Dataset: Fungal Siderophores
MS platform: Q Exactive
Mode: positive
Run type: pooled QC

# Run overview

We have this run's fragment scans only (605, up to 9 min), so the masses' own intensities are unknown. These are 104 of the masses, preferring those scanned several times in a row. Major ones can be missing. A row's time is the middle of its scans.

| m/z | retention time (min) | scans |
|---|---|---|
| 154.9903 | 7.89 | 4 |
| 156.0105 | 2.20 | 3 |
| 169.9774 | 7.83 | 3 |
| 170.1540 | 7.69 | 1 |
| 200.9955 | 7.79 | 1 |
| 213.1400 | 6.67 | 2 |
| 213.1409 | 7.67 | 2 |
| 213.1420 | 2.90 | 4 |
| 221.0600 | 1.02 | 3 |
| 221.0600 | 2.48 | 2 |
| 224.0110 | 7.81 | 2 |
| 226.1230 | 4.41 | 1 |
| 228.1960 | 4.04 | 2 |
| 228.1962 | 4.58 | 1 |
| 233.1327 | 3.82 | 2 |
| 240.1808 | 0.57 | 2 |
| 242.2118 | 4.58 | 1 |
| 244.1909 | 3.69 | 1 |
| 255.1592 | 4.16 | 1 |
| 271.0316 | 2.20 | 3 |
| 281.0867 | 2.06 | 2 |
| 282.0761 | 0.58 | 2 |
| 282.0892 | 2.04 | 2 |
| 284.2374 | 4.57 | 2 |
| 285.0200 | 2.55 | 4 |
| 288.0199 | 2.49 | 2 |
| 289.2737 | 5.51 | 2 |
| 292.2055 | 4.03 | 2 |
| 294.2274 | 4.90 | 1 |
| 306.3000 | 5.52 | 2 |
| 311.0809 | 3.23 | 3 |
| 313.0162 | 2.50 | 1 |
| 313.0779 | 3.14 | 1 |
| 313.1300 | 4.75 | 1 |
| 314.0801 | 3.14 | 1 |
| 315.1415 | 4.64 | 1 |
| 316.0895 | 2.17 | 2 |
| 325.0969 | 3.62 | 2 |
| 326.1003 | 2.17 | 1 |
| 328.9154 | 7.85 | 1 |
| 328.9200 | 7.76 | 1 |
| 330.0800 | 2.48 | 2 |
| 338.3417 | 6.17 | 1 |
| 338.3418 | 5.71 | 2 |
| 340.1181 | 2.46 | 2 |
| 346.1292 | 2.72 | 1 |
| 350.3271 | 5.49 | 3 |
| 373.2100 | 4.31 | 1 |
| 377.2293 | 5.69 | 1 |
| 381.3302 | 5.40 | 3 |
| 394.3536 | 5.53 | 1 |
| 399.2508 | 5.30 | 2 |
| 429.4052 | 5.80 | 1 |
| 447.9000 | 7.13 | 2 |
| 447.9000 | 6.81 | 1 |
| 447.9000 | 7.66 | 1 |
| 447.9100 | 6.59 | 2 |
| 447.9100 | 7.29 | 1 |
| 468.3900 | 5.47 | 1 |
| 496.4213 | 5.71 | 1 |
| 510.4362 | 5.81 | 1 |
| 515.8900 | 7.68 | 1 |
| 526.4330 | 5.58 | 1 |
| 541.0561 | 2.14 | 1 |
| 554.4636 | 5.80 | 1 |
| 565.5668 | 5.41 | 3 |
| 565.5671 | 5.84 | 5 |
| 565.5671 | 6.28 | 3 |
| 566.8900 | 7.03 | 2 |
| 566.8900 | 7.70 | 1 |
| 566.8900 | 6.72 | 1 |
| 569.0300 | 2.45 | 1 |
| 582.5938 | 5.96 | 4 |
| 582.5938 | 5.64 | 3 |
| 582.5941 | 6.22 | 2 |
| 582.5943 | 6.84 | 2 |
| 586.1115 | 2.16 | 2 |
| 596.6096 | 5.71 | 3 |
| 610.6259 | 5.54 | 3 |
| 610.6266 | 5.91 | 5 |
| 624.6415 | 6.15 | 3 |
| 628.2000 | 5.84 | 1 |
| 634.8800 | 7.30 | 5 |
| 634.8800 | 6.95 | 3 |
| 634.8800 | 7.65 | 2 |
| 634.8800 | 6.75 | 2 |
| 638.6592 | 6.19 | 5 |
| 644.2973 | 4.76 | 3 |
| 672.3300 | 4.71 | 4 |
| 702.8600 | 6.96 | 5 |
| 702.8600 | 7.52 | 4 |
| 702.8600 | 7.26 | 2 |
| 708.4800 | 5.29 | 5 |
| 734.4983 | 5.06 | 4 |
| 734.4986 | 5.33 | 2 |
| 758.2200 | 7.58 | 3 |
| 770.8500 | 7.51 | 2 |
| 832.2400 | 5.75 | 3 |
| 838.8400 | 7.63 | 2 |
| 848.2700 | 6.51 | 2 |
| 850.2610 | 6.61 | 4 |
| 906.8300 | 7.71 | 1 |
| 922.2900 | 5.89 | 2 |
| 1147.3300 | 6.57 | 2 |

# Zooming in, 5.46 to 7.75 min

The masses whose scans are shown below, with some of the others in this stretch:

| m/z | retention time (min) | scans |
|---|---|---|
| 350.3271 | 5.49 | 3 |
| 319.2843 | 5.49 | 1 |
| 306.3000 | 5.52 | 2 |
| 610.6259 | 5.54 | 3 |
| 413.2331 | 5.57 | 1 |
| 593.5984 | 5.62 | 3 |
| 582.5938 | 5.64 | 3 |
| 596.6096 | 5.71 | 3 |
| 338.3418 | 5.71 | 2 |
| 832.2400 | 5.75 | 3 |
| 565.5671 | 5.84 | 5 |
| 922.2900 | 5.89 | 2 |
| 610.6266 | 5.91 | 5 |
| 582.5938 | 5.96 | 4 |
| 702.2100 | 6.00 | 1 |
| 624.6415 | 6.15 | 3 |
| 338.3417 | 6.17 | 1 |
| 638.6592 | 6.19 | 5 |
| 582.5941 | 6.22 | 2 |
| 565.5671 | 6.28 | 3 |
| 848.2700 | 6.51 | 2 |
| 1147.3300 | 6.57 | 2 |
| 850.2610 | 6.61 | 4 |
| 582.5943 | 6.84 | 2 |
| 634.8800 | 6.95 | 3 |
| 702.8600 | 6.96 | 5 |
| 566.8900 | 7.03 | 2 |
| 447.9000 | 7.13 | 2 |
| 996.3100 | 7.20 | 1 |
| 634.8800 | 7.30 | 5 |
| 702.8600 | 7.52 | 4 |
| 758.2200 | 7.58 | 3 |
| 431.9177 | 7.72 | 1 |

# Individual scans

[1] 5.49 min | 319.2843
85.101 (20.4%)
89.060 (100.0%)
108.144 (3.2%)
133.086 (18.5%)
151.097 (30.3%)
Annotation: Likely Triethylene Glycol Monododecyl Ether, CCCCCCCCCCCCOCCOCCOCCO or a close isomer (C18H38O4, [M+H]+). Estimated probability 0.80.
Peak assignments:
151.097 = C6H15O4+
85.101 = C6H13+

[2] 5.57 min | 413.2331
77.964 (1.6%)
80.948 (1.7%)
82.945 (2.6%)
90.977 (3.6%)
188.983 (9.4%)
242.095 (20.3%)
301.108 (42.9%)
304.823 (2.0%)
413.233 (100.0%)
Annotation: Ion C20H38NaO5S+, likely [M+Na]+ of C20H38O5S; structure open. Estimated probability 0.72.
Peak assignments:
413.233 = C20H38NaO5S+ precursor
301.108 = C12H22NaO5S+
188.983 = C4H6NaO5S+
Possible structures for C20H38O5S [M+Na]+ (probability):
11% CCCCC(CC)COC(=O)CS(=O)CC(=O)OCC(CC)CCCC (in silico)
89% something else

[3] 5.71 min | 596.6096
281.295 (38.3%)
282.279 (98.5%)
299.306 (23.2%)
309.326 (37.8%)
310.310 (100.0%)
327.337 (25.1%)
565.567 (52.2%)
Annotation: Tentative composition C37H78N3O2+. Estimated probability 0.53.
Peak assignments:
565.567 = C36H73N2O2+
327.337 = C20H43N2O+
310.310 = C20H40NO+
309.326 = C20H41N2+
299.306 = C18H39N2O+
282.279 = C18H36NO+
281.295 = C18H37N2+
Possible structures for C37H74N2O2 [M+NH4]+ (probability):
50% N-[2-(heptadecanoylamino)ethyl]octadecanamide, CCCCCCCCCCCCCCCCCC(=O)NCCNC(=O)CCCCCCCCCCCCCCCC
50% something else

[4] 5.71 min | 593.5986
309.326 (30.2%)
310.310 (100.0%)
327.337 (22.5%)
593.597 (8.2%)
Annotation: Likely CCCCCCCCCCCCCCCCCC(=O)NCCNC(=O)CCCCCCCCCCCCCCCCC or a close isomer (C38H76N2O2, [M+H]+). Estimated probability 0.75. Class: Fatty Acyls.
Peak assignments:
593.597 = C38H77N2O2+ precursor
327.337 = C20H43N2O+
310.310 = C20H40NO+
309.326 = C20H41N2+

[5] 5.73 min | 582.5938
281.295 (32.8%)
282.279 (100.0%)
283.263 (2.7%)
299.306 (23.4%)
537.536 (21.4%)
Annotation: [M+NH4]+ of C36H72N2O2; a weak lead is N-[2-(hexadecanoylamino)ethyl]octadecanamide, CCCCCCCCCCCCCCCCCC(=O)NCCNC(=O)CCCCCCCCCCCCCCC or something close to it. Estimated probability 0.65.
Peak assignments:
537.536 = C34H69N2O2+
299.306 = C18H39N2O+
282.279 = C18H36NO+
281.295 = C18H37N2+

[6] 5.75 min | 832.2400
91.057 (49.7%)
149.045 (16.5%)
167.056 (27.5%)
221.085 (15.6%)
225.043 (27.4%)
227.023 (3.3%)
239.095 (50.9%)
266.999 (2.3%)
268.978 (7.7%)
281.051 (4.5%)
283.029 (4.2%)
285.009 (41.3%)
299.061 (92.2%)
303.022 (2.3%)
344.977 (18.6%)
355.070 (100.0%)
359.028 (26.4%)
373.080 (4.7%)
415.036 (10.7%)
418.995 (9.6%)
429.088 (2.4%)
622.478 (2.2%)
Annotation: Likely siloxane background ion. Estimated probability 0.95.

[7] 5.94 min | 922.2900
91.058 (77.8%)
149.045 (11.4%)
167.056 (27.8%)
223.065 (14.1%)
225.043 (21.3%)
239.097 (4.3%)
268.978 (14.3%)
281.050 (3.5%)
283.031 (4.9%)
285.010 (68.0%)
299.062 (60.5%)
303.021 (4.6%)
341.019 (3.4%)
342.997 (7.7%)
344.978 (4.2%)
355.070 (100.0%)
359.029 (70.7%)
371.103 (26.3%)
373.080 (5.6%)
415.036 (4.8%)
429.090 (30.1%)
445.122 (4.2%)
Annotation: Likely siloxane background ion. Estimated probability 0.95.

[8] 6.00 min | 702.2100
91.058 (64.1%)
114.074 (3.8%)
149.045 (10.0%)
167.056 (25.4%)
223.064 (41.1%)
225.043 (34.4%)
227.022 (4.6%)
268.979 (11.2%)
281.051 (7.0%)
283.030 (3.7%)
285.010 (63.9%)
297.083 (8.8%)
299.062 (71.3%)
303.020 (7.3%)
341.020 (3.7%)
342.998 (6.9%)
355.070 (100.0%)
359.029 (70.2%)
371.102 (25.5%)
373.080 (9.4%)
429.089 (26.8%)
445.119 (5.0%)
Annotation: Likely siloxane background ion. Estimated probability 0.95.

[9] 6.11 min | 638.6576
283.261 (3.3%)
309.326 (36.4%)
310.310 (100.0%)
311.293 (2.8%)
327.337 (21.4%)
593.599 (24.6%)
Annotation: Precursor loses C2H7N to 593.599. Candidate ion formulas, none certain: C40H84N3O2+ 0.09. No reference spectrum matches.

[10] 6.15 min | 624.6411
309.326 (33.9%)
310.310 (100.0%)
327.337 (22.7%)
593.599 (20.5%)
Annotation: Precursor loses CH5N to 593.599. Candidate ion formulas, none certain: C39H82N3O2+ 0.18. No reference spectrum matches.

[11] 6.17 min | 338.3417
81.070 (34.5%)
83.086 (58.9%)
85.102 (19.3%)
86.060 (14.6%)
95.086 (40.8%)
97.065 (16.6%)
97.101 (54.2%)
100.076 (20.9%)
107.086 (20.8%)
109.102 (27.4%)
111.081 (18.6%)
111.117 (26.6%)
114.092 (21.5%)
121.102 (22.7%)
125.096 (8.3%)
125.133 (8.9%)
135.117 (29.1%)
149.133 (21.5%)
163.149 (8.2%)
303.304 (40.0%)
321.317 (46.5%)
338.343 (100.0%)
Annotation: Ion C22H44NO+, likely [M+H]+ of C22H43NO; structure open. Estimated probability 0.97.
Peak assignments:
338.343 = C22H44NO+ precursor
321.317 = C22H41O+
303.304 = C22H39+
163.149 = C12H19+
149.133 = C11H17+
135.117 = C10H15+
125.133 = C9H17+
125.096 = C8H13O+
121.102 = C9H13+
114.092 = C6H12NO+
111.117 = C8H15+
111.081 = C7H11O+
109.102 = C8H13+
107.086 = C8H11+
100.076 = C5H10NO+
97.101 = C7H13+
97.065 = C6H9O+
95.086 = C7H11+
86.060 = C4H8NO+
85.102 = C6H13+
83.086 = C6H11+
81.070 = C6H9+

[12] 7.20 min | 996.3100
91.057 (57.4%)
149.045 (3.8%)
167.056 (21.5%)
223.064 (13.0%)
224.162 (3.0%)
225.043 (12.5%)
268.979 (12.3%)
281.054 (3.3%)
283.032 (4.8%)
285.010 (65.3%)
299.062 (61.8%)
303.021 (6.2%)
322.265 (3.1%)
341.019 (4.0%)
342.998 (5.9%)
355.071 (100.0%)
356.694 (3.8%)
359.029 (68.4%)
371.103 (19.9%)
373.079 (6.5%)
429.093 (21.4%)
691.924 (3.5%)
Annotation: Likely siloxane background ion. Estimated probability 0.95.

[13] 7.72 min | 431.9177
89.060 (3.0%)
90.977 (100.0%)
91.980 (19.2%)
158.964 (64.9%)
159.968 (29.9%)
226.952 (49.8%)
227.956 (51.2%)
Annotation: Likely inorganic or metal-containing ion. Estimated probability 0.80.

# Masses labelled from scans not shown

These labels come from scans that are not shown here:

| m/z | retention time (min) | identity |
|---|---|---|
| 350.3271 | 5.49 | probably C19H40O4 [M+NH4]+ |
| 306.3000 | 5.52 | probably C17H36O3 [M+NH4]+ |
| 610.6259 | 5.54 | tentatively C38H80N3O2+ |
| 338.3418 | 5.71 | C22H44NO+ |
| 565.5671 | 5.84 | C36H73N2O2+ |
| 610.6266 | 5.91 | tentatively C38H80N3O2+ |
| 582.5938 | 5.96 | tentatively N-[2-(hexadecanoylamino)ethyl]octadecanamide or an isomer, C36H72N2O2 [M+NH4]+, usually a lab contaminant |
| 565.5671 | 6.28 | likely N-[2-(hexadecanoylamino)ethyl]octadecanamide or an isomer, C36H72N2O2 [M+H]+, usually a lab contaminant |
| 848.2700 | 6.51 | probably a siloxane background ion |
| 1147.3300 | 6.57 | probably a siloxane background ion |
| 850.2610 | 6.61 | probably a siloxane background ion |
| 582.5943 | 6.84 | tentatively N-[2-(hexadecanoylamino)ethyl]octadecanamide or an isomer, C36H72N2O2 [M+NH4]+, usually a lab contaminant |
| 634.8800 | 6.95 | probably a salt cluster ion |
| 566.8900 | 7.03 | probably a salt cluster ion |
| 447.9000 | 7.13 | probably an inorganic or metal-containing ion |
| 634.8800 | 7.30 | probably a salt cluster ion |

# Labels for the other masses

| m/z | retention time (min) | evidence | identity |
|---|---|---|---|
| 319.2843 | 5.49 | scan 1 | likely Triethylene Glycol Monododecyl Ether or an isomer, C18H38O4 [M+H]+, usually a lab contaminant |
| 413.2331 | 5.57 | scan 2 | probably C20H38O5S [M+Na]+ |
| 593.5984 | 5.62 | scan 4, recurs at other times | likely CCCCCCCCCCCCCCCCCC(=O)NCCNC(=O)CCCCCCCCCCCCCCCCC or an isomer, C38H76N2O2 [M+H]+, usually a lab contaminant (perhaps background, or a peak's tail) |
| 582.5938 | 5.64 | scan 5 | tentatively N-[2-(hexadecanoylamino)ethyl]octadecanamide or an isomer, C36H72N2O2 [M+NH4]+, usually a lab contaminant |
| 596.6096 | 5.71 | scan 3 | tentatively C37H78N3O2+ |
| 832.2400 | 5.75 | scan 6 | probably a siloxane background ion |
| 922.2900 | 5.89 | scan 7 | probably a siloxane background ion |
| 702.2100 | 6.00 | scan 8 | probably a siloxane background ion |
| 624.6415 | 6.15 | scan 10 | unlabelled |
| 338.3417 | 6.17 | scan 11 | probably C22H43NO [M+H]+ |
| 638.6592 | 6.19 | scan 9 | unlabelled |
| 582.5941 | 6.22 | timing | probably [M+NH4]+ of the molecule that gives 565.5671 (likely N-[2-(hexadecanoylamino)ethyl]octadecanamide or an isomer), usually a lab contaminant |
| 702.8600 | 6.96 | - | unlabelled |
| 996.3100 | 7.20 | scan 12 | probably a siloxane background ion |
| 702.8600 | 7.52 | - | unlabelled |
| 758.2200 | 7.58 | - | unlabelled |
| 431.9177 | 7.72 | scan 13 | probably an inorganic or metal-containing ion |

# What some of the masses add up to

- At 6.28 min, 2 masses probably come from one molecule, likely N-[2-(hexadecanoylamino)ethyl]octadecanamide or an isomer (C36H72N2O2), usually a lab contaminant: 565.5671 [M+H]+ and 582.5941 [M+NH4]+.